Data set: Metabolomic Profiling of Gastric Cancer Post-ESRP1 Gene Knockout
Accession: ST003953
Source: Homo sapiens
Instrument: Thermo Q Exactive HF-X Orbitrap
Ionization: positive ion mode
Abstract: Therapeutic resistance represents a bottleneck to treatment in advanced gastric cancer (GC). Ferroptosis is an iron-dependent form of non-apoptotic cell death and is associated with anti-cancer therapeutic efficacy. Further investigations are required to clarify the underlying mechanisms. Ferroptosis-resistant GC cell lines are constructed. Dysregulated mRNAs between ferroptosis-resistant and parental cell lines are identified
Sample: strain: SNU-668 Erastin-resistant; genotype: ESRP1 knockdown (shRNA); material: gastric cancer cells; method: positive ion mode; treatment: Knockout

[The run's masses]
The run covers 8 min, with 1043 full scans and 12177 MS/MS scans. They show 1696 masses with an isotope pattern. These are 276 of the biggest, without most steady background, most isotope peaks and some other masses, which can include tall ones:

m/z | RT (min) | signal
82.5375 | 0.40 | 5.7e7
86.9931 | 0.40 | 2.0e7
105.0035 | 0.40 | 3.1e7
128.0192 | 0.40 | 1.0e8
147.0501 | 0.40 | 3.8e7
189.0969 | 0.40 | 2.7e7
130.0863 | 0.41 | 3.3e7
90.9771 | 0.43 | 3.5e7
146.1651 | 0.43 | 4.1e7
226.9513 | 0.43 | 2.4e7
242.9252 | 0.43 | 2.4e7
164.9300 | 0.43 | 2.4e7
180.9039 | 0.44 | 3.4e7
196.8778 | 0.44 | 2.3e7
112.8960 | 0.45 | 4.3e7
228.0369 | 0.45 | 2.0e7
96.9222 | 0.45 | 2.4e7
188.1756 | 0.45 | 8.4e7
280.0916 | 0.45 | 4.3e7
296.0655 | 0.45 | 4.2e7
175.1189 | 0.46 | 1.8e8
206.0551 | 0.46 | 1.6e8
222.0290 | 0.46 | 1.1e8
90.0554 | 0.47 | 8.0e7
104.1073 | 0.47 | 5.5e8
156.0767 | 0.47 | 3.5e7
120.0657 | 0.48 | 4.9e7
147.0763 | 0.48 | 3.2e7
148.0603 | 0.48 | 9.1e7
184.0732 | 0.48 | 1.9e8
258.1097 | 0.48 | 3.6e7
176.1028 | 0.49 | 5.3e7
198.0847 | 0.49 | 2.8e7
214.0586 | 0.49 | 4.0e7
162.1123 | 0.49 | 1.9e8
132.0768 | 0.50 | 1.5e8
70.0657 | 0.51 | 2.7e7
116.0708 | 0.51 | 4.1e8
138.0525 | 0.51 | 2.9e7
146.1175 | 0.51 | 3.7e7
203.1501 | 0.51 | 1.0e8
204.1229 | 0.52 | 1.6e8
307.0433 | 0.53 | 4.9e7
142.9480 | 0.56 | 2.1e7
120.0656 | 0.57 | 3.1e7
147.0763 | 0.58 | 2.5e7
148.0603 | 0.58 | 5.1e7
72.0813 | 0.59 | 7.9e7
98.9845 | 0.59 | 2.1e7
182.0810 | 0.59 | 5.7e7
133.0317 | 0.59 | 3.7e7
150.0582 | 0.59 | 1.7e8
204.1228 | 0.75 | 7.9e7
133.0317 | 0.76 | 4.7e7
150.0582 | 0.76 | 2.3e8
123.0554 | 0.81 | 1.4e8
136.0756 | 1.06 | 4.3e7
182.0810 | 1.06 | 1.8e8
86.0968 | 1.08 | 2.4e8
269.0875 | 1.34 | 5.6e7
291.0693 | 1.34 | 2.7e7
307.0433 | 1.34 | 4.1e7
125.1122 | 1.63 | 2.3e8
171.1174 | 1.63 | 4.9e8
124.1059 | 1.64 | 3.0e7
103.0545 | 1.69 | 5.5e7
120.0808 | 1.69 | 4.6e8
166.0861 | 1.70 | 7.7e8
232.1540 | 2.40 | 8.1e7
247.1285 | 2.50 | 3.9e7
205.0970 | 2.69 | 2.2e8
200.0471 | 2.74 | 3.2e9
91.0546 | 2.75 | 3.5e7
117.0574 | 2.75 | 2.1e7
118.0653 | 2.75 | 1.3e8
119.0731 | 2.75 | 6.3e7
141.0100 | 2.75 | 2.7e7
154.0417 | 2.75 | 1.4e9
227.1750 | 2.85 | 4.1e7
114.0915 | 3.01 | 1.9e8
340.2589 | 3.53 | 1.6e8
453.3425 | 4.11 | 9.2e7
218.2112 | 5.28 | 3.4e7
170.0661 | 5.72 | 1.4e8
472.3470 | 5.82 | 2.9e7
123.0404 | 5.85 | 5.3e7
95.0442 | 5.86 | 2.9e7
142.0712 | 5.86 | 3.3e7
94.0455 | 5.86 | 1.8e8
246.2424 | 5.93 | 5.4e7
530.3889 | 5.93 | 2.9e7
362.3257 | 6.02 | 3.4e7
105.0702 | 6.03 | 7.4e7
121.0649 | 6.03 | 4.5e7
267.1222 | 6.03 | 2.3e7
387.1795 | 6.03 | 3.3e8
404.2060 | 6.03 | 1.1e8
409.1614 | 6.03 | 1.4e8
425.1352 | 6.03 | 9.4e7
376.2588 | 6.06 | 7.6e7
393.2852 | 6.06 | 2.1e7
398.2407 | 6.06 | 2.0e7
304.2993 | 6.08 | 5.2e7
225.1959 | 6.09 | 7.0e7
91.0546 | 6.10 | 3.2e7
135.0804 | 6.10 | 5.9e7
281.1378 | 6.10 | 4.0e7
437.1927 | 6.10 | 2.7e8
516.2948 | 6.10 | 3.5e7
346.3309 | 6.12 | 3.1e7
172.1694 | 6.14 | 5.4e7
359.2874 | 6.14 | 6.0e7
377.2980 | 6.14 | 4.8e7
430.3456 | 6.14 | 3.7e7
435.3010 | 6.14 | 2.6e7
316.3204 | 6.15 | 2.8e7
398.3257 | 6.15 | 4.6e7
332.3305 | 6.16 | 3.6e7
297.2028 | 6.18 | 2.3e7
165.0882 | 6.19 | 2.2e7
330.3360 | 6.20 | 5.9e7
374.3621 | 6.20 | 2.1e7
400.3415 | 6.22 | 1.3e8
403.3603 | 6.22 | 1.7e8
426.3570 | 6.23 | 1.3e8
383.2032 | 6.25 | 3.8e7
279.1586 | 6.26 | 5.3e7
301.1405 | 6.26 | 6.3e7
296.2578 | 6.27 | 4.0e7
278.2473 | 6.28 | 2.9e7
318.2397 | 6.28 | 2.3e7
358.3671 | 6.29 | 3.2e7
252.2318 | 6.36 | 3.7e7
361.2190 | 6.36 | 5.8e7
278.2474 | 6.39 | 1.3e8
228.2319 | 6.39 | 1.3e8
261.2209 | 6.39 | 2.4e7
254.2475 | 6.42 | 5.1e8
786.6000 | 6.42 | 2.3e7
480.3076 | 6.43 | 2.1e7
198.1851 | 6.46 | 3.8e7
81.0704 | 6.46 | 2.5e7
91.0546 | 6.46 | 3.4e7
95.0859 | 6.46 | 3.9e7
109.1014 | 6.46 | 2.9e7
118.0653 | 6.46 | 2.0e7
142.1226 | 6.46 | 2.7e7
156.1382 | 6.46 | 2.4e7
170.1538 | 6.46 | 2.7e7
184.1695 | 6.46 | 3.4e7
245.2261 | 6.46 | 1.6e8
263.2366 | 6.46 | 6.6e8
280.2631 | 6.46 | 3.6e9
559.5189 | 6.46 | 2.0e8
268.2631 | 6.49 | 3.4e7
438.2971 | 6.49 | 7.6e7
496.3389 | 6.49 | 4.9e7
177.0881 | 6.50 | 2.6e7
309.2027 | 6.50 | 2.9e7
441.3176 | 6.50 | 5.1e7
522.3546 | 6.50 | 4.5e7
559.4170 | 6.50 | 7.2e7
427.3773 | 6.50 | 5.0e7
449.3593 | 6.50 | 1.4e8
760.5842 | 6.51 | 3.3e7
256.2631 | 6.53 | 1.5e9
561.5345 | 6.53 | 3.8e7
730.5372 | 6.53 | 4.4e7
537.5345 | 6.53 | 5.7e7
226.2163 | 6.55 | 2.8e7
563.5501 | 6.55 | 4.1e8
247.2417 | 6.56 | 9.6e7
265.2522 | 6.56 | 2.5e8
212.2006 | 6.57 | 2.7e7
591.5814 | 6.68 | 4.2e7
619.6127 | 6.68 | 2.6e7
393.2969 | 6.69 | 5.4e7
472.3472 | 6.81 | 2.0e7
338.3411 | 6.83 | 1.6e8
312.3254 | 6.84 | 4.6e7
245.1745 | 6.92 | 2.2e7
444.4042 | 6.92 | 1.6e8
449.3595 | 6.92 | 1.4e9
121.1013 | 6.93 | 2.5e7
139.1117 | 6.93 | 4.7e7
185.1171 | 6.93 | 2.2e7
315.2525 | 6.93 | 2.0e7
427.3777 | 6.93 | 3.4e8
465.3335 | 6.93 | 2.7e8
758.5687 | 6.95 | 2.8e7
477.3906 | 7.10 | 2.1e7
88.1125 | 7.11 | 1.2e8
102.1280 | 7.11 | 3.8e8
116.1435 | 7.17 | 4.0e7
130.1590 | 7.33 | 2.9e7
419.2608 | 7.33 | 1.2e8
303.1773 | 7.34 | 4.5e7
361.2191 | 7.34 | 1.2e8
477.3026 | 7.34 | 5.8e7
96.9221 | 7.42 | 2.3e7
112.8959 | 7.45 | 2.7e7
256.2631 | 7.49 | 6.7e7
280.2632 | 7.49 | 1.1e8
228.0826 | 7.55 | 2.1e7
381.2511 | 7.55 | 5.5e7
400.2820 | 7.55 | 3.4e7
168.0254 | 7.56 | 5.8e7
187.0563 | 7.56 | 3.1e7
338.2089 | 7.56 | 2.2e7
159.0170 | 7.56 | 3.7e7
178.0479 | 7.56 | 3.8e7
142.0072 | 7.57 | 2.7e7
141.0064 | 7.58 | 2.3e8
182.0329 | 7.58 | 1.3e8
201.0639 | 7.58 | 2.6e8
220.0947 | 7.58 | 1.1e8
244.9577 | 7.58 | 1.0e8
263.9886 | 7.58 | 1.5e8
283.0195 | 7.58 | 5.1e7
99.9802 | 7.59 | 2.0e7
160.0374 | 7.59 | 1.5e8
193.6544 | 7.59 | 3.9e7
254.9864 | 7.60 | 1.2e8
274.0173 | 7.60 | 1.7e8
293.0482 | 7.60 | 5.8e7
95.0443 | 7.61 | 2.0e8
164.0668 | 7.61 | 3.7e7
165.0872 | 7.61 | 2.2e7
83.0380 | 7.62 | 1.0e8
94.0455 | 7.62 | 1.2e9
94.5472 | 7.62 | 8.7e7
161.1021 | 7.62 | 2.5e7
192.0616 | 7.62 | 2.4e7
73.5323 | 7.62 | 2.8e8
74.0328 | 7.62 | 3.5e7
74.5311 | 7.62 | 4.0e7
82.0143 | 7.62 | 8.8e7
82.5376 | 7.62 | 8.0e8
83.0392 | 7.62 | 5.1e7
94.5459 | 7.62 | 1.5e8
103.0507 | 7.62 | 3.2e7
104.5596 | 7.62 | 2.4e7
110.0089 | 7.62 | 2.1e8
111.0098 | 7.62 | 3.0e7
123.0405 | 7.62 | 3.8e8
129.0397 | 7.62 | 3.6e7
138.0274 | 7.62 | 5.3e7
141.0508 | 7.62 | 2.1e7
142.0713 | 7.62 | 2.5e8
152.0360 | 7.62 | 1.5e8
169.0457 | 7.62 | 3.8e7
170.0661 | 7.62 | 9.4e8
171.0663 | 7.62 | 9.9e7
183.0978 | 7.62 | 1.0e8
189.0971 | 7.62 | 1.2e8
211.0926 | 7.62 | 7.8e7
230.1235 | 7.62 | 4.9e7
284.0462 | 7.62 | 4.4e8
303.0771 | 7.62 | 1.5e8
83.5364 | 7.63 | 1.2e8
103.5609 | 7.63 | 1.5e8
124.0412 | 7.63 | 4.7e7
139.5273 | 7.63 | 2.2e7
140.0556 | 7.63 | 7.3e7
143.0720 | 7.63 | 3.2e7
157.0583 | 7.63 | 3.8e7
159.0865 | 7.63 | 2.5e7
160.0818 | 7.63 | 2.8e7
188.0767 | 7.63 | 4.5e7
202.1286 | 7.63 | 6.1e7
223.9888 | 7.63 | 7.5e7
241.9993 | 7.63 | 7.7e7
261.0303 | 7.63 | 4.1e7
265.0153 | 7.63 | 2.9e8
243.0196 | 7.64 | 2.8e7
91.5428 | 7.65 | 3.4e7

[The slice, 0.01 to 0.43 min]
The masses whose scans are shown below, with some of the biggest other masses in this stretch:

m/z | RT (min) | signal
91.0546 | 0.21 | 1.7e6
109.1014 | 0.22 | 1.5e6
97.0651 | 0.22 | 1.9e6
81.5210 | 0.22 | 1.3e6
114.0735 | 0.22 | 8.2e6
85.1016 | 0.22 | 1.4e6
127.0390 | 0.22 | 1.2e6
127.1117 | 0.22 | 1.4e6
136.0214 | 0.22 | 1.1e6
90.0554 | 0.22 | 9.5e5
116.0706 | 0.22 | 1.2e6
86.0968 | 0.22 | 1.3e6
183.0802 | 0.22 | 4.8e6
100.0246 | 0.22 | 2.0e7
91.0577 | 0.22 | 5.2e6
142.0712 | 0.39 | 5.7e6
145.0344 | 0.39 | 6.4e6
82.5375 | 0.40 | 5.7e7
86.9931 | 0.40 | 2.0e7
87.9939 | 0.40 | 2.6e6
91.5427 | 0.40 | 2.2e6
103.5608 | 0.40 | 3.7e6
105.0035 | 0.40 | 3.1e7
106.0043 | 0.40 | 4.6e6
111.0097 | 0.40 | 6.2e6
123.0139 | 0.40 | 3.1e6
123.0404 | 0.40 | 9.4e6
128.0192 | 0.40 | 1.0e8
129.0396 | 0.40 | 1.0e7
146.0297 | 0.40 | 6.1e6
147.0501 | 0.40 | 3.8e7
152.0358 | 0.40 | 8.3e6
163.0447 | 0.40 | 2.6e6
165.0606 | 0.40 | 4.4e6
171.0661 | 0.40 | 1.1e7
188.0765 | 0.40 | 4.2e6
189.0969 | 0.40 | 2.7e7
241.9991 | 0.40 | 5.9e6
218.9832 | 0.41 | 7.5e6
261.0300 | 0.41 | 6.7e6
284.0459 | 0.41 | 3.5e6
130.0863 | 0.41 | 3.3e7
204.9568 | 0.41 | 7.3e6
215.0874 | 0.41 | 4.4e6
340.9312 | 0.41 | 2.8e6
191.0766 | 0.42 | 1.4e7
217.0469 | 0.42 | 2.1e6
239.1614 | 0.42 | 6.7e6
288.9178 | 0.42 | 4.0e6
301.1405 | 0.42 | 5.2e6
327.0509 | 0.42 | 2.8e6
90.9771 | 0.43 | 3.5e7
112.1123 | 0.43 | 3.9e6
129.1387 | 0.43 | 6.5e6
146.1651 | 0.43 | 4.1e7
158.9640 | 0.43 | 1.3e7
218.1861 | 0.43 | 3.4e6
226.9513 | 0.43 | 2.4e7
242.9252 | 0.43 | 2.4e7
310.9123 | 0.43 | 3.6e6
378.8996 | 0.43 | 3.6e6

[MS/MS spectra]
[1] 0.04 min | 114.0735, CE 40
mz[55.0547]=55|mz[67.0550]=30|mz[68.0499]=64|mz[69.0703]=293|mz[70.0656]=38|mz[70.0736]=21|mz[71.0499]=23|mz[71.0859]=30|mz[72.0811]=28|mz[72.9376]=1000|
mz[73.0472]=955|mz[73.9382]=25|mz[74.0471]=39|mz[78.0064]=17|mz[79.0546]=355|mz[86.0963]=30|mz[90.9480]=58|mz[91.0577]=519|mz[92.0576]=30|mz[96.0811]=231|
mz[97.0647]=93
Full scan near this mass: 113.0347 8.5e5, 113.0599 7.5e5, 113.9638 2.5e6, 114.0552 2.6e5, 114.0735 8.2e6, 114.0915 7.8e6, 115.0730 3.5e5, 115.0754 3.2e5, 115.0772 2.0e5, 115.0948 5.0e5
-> No confident formula. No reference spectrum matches. The spectrum may be mixed.

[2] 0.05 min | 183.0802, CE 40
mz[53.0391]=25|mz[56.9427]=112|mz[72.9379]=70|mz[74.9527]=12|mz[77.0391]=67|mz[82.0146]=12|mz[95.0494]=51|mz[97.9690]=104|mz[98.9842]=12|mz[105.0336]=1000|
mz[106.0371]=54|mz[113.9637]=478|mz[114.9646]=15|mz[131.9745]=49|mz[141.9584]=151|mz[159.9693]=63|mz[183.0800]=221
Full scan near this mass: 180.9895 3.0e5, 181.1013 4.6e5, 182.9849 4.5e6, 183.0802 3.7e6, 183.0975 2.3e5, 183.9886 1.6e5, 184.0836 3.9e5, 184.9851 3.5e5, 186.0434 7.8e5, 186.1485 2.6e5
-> [M+H]+ of C13H10O; a weak lead is Benzophenone, O=C(c1ccccc1)c1ccccc1 or something close to it. Class: Benzene and substituted derivatives. The spectrum may be mixed.
Ranked candidates for C13H10O [M+H]+:
- Benzophenone, O=C(c1ccccc1)c1ccccc1, p=48%
- something else, p=52%
Peak assignments:
- 77.0391: C6H5+
- 95.0494: C6H7O+
- 105.0336: C7H5O+
- 183.0800: C13H11O+ precursor

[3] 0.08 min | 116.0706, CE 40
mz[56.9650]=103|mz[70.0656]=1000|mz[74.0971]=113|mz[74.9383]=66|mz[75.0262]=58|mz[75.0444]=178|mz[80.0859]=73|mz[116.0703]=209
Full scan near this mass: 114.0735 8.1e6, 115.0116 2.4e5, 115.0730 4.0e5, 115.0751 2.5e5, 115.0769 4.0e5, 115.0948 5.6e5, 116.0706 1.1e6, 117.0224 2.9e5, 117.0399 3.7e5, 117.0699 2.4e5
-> Likely Proline, O=C(O)C1CCCN1 or a close isomer (C5H9NO2, [M+H]+). Class: Carboxylic acids and derivatives.
Ranked candidates for C5H9NO2 [M+H]+:
- Proline, O=C(O)C1CCCN1, p=39%
- 2-(prop-1-enylamino)acetic acid, CC=CNCC(=O)O, p=3%
- something else, p=58%
Peak assignments:
- 70.0656: C4H8N+
- 75.0444: C3H7O2+
- 116.0703: C5H10NO2+ precursor

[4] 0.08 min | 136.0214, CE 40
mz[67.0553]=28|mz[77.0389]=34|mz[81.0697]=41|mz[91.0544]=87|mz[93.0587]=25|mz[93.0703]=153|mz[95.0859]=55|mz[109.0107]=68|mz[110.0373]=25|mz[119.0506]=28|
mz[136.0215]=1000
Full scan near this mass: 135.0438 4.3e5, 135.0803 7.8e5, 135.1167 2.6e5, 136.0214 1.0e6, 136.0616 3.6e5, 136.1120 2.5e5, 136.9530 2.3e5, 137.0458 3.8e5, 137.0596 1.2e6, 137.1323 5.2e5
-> Ion formula probably C7H6NS+. This spectrum alone may not be enough to confirm it. The spectrum may be mixed.

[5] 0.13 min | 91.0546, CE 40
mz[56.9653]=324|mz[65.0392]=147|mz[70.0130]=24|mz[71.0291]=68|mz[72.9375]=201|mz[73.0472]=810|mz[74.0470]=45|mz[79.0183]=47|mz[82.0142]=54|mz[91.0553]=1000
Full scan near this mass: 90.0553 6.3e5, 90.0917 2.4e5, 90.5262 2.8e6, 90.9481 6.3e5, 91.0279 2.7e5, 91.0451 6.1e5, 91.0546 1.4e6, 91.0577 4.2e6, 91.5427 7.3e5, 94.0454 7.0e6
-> Reads as siloxane background ion. The spectrum may be mixed.

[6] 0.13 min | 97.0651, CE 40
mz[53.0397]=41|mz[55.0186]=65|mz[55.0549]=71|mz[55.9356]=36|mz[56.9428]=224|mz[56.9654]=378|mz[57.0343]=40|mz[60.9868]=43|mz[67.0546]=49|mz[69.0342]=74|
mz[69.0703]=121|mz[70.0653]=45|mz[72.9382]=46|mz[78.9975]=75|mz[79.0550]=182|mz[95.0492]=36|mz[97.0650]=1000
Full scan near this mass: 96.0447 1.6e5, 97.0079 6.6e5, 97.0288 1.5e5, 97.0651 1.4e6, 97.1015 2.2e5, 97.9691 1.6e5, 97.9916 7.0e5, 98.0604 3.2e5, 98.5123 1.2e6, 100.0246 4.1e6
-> Mass differences fit H2O to 79.0550, CO to 69.0703, C2H4 to 69.0342, C2H2O to 55.0549. Fragments with one fitting formula: 95.0492 C6H7O+, 69.0703 C5H9+, 67.0546 C5H7+. No confident formula. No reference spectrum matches.

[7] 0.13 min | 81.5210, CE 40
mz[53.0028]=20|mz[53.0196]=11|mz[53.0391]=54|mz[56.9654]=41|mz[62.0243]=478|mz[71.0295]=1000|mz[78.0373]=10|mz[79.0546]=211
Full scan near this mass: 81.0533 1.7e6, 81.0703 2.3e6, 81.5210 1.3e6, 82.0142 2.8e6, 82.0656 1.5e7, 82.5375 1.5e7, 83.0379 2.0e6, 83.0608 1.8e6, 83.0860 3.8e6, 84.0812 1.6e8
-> No confident formula. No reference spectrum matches. The spectrum may be mixed.

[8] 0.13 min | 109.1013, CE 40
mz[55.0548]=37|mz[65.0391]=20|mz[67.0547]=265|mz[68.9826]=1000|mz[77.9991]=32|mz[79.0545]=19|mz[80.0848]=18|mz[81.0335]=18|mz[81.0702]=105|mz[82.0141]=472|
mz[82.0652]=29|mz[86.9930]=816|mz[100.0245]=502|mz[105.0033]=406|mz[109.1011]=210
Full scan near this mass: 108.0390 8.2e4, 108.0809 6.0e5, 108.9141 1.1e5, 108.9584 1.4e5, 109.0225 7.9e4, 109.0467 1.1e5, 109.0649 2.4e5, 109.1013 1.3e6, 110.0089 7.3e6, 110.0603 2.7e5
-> Ion formula probably C8H13+. Possibly formed in the source. Much of the strong signal is not assigned to this ion.

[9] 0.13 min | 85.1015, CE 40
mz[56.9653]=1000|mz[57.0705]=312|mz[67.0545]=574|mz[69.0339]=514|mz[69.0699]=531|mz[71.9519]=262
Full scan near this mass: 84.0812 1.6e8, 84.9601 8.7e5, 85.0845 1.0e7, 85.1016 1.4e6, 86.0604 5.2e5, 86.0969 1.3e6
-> Ion formula probably C6H13+. The spectrum may be mixed.

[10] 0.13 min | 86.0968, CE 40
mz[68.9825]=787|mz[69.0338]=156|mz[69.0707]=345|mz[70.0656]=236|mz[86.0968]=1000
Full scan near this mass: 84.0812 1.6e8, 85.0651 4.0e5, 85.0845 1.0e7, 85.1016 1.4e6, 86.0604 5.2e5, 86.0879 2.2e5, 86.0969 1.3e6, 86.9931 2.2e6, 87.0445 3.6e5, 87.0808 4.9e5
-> C5H12N+; most likely C5H11N as [M+H]+. No structure assigned.

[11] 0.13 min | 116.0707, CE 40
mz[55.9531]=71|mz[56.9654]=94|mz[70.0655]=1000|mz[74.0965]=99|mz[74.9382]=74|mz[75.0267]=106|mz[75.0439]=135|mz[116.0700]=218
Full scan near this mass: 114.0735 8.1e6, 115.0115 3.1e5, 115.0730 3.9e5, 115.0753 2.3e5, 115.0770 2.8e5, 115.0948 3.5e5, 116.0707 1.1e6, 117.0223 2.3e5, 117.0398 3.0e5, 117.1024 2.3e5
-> Likely Proline, O=C(O)C1CCCN1 or a close isomer (C5H9NO2, [M+H]+). Class: Carboxylic acids and derivatives.
Ranked candidates for C5H9NO2 [M+H]+:
- Proline, O=C(O)C1CCCN1, p=39%
- 2-(prop-1-enylamino)acetic acid, CC=CNCC(=O)O, p=3%
- something else, p=58%
Peak assignments:
- 70.0655: C4H8N+
- 75.0439: C3H7O2+
- 116.0700: C5H10NO2+ precursor

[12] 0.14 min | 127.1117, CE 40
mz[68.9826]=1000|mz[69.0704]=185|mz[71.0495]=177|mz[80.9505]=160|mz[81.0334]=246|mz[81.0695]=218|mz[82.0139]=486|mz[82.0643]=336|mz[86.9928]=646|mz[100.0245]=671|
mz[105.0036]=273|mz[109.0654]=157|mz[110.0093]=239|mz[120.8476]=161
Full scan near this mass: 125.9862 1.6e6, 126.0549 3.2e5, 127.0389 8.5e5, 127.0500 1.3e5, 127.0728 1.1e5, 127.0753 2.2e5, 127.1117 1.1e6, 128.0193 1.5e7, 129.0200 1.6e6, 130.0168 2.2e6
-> Ion formula probably C8H15O+. Another ion of the same compound would help confirm this. Much of the strong signal is not assigned to this ion. The spectrum may be mixed.

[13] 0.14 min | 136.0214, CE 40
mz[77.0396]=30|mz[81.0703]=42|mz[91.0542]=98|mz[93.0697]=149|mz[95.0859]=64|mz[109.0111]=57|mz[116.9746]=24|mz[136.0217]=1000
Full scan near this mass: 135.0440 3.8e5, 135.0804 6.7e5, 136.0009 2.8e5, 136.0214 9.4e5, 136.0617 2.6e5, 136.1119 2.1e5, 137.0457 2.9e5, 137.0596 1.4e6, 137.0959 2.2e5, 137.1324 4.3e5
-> Ion formula probably C7H6NS+. This spectrum alone may not be enough to confirm it. The spectrum may be mixed.

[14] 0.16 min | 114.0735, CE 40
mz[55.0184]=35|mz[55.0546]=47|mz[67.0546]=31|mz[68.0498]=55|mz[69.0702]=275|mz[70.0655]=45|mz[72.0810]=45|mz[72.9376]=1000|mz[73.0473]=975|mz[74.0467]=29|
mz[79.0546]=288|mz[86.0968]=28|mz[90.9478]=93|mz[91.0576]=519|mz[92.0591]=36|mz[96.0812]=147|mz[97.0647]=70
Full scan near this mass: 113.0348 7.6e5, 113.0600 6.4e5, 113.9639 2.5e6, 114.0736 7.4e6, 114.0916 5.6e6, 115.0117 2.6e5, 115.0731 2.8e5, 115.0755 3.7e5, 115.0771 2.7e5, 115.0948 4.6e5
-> No confident formula. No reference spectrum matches. The spectrum may be mixed.

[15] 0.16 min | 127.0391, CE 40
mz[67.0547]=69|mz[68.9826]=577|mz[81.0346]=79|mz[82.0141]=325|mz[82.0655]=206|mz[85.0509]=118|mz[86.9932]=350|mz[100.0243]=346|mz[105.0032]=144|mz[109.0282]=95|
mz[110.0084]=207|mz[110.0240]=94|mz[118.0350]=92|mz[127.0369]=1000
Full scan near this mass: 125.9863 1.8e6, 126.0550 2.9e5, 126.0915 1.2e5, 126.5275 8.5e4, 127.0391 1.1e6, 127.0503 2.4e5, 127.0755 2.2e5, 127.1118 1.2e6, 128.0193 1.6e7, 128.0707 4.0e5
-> Probably not a sample metabolite as such: magnesium adduct ion, MgC8H7+. The spectrum may be mixed.

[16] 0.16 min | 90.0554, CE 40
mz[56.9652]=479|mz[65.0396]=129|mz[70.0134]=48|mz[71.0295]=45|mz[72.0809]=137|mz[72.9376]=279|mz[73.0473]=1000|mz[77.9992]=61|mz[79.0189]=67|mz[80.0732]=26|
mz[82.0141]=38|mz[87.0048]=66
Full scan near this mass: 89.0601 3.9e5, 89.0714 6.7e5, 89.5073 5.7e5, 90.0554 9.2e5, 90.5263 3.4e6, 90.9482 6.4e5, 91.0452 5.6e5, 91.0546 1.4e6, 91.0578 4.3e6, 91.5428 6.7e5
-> Reads as siloxane background ion. The spectrum may be mixed.

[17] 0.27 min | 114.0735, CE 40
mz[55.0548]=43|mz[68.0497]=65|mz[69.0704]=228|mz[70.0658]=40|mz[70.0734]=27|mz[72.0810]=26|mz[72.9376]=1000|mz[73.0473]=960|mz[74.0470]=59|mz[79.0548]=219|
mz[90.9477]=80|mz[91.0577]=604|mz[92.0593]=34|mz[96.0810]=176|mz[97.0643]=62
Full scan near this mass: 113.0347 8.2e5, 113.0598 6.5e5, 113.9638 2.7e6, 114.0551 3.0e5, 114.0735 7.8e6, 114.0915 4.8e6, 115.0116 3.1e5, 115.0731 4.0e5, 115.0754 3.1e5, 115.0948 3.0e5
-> No confident formula. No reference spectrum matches. The spectrum may be mixed.

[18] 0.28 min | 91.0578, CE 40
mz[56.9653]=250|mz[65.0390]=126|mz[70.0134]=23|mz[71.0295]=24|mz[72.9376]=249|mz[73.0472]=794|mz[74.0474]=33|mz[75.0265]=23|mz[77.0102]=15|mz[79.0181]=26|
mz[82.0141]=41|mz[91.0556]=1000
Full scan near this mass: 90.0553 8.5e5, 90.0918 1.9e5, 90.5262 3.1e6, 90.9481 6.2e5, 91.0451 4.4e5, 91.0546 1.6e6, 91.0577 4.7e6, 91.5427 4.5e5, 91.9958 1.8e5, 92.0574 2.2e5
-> Reads as siloxane background ion. The spectrum may be mixed.

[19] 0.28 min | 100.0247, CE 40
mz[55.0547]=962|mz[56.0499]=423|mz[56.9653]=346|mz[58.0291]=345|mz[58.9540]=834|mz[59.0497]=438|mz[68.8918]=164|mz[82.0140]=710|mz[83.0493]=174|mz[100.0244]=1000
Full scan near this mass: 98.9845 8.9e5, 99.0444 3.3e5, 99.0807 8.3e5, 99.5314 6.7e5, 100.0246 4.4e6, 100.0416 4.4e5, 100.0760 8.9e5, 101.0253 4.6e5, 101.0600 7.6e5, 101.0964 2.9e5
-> Mass differences fit H2O to 82.0140. No confident formula. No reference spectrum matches.

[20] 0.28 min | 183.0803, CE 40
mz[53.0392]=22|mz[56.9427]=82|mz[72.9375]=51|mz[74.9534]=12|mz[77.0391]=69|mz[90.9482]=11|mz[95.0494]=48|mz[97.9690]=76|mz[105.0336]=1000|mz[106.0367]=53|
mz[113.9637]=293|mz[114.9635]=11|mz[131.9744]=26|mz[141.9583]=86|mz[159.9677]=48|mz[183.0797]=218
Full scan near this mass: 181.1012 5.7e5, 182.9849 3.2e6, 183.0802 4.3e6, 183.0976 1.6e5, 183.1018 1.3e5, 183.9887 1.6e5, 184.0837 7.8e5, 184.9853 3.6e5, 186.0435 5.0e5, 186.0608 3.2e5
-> [M+H]+ of C13H10O; a weak lead is Benzophenone, O=C(c1ccccc1)c1ccccc1 or something close to it. Class: Benzene and substituted derivatives.
Ranked candidates for C13H10O [M+H]+:
- Benzophenone, O=C(c1ccccc1)c1ccccc1, p=48%
- something else, p=52%
Peak assignments:
- 77.0391: C6H5+
- 95.0494: C6H7O+
- 105.0336: C7H5O+
- 183.0797: C13H11O+ precursor

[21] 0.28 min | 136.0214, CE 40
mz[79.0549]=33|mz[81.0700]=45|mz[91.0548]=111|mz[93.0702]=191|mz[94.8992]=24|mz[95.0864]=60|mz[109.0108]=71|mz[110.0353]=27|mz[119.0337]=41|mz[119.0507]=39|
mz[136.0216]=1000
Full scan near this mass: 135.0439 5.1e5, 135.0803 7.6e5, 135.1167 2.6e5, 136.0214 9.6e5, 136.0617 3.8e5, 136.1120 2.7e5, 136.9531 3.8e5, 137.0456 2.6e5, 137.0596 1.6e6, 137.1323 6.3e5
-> Ion formula probably C7H6NS+. This spectrum alone may not be enough to confirm it. The spectrum may be mixed.

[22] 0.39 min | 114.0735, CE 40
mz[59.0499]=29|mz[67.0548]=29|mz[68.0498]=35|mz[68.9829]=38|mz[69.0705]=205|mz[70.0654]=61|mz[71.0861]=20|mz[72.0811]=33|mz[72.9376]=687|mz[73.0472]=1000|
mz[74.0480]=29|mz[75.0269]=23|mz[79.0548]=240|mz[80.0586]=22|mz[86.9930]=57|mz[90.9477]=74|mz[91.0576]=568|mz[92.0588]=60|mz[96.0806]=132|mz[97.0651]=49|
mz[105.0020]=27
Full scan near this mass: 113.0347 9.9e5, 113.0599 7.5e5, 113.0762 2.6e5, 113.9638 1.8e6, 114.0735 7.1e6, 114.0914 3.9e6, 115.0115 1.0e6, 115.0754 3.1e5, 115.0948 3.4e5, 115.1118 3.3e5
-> No confident formula. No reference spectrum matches.

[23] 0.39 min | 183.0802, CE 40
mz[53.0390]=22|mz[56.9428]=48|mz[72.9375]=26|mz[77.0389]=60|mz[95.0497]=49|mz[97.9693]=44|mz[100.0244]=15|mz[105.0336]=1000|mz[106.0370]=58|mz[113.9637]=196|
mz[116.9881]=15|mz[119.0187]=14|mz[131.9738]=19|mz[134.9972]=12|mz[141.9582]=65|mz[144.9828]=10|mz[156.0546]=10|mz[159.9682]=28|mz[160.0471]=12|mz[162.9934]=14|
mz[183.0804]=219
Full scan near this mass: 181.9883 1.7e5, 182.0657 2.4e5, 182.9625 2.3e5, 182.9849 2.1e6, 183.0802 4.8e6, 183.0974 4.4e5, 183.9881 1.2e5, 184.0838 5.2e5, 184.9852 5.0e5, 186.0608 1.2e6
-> [M+H]+ of C13H10O; a weak lead is Benzophenone, O=C(c1ccccc1)c1ccccc1 or something close to it. Class: Benzene and substituted derivatives.
Ranked candidates for C13H10O [M+H]+:
- Benzophenone, O=C(c1ccccc1)c1ccccc1, p=46%
- something else, p=54%
Peak assignments:
- 77.0389: C6H5+
- 95.0497: C6H7O+
- 105.0336: C7H5O+
- 183.0804: C13H11O+ precursor

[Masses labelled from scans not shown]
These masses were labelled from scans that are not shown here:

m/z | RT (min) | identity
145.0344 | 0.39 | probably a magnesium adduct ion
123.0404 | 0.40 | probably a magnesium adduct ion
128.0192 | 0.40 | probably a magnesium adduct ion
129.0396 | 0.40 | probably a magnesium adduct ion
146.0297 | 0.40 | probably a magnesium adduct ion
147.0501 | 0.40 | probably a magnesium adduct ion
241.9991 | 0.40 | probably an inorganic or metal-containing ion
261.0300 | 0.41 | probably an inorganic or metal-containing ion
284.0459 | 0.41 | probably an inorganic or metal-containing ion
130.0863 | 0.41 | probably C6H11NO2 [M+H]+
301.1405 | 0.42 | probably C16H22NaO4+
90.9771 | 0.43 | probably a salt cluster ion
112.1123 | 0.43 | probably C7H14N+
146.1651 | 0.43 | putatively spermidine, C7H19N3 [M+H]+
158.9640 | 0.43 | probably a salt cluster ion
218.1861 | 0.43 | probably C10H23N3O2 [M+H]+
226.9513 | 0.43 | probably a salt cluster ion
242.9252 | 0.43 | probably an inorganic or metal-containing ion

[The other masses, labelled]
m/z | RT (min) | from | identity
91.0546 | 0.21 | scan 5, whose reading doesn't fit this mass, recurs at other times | unknown (perhaps background, or a peak's tail)
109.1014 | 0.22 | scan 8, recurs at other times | tentatively C8H13+ (the spectrum may be mixed) (perhaps background, or a peak's tail)
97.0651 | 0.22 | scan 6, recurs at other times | unknown (perhaps background, or a peak's tail)
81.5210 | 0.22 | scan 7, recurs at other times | unknown (perhaps background, or a peak's tail)
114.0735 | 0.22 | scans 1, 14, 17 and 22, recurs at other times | unknown (perhaps background, or a peak's tail)
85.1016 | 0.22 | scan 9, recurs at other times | tentatively C6H13+ (the spectrum may be mixed) (perhaps background, or a peak's tail)
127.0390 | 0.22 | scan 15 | probably a magnesium adduct ion
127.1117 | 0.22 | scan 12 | tentatively C8H15O+ (the spectrum may be mixed)
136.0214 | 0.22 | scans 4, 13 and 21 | tentatively C7H6NS+ (the spectrum may be mixed)
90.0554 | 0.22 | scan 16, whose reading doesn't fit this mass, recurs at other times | unknown (perhaps background, or a peak's tail)
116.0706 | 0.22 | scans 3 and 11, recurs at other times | likely Proline or an isomer, C5H9NO2 [M+H]+ (perhaps background, or a peak's tail)
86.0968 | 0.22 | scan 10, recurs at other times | probably C5H11N [M+H]+ (perhaps background, or a peak's tail)
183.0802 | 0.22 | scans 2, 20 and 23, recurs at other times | tentatively Benzophenone or an isomer, C13H10O [M+H]+ (the spectrum may be mixed), usually a lab contaminant (perhaps background, or a peak's tail)
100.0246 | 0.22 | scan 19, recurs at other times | unknown (perhaps background, or a peak's tail)
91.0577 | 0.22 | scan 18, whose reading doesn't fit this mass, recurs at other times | unknown (perhaps background, or a peak's tail)
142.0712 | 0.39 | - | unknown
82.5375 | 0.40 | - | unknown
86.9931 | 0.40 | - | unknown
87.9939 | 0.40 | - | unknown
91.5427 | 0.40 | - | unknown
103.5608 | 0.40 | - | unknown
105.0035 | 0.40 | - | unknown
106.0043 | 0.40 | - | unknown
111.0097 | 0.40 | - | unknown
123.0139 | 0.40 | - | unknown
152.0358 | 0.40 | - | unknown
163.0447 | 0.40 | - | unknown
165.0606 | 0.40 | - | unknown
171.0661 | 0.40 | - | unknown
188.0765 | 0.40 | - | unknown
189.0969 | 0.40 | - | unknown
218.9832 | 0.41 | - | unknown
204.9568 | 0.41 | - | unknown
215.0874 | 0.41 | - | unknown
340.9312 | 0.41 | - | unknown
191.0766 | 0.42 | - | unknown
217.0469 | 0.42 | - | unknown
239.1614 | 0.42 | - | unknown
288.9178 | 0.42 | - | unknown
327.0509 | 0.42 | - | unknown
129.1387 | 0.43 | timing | probably [M+H-NH3]+ of the molecule that gives 146.1651 (putatively spermidine)
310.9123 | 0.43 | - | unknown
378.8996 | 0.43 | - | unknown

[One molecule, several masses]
- At 0.43 min, 2 masses probably come from one molecule, putatively spermidine (C7H19N3): 146.1651 [M+H]+ and 129.1387 [M+H-NH3]+.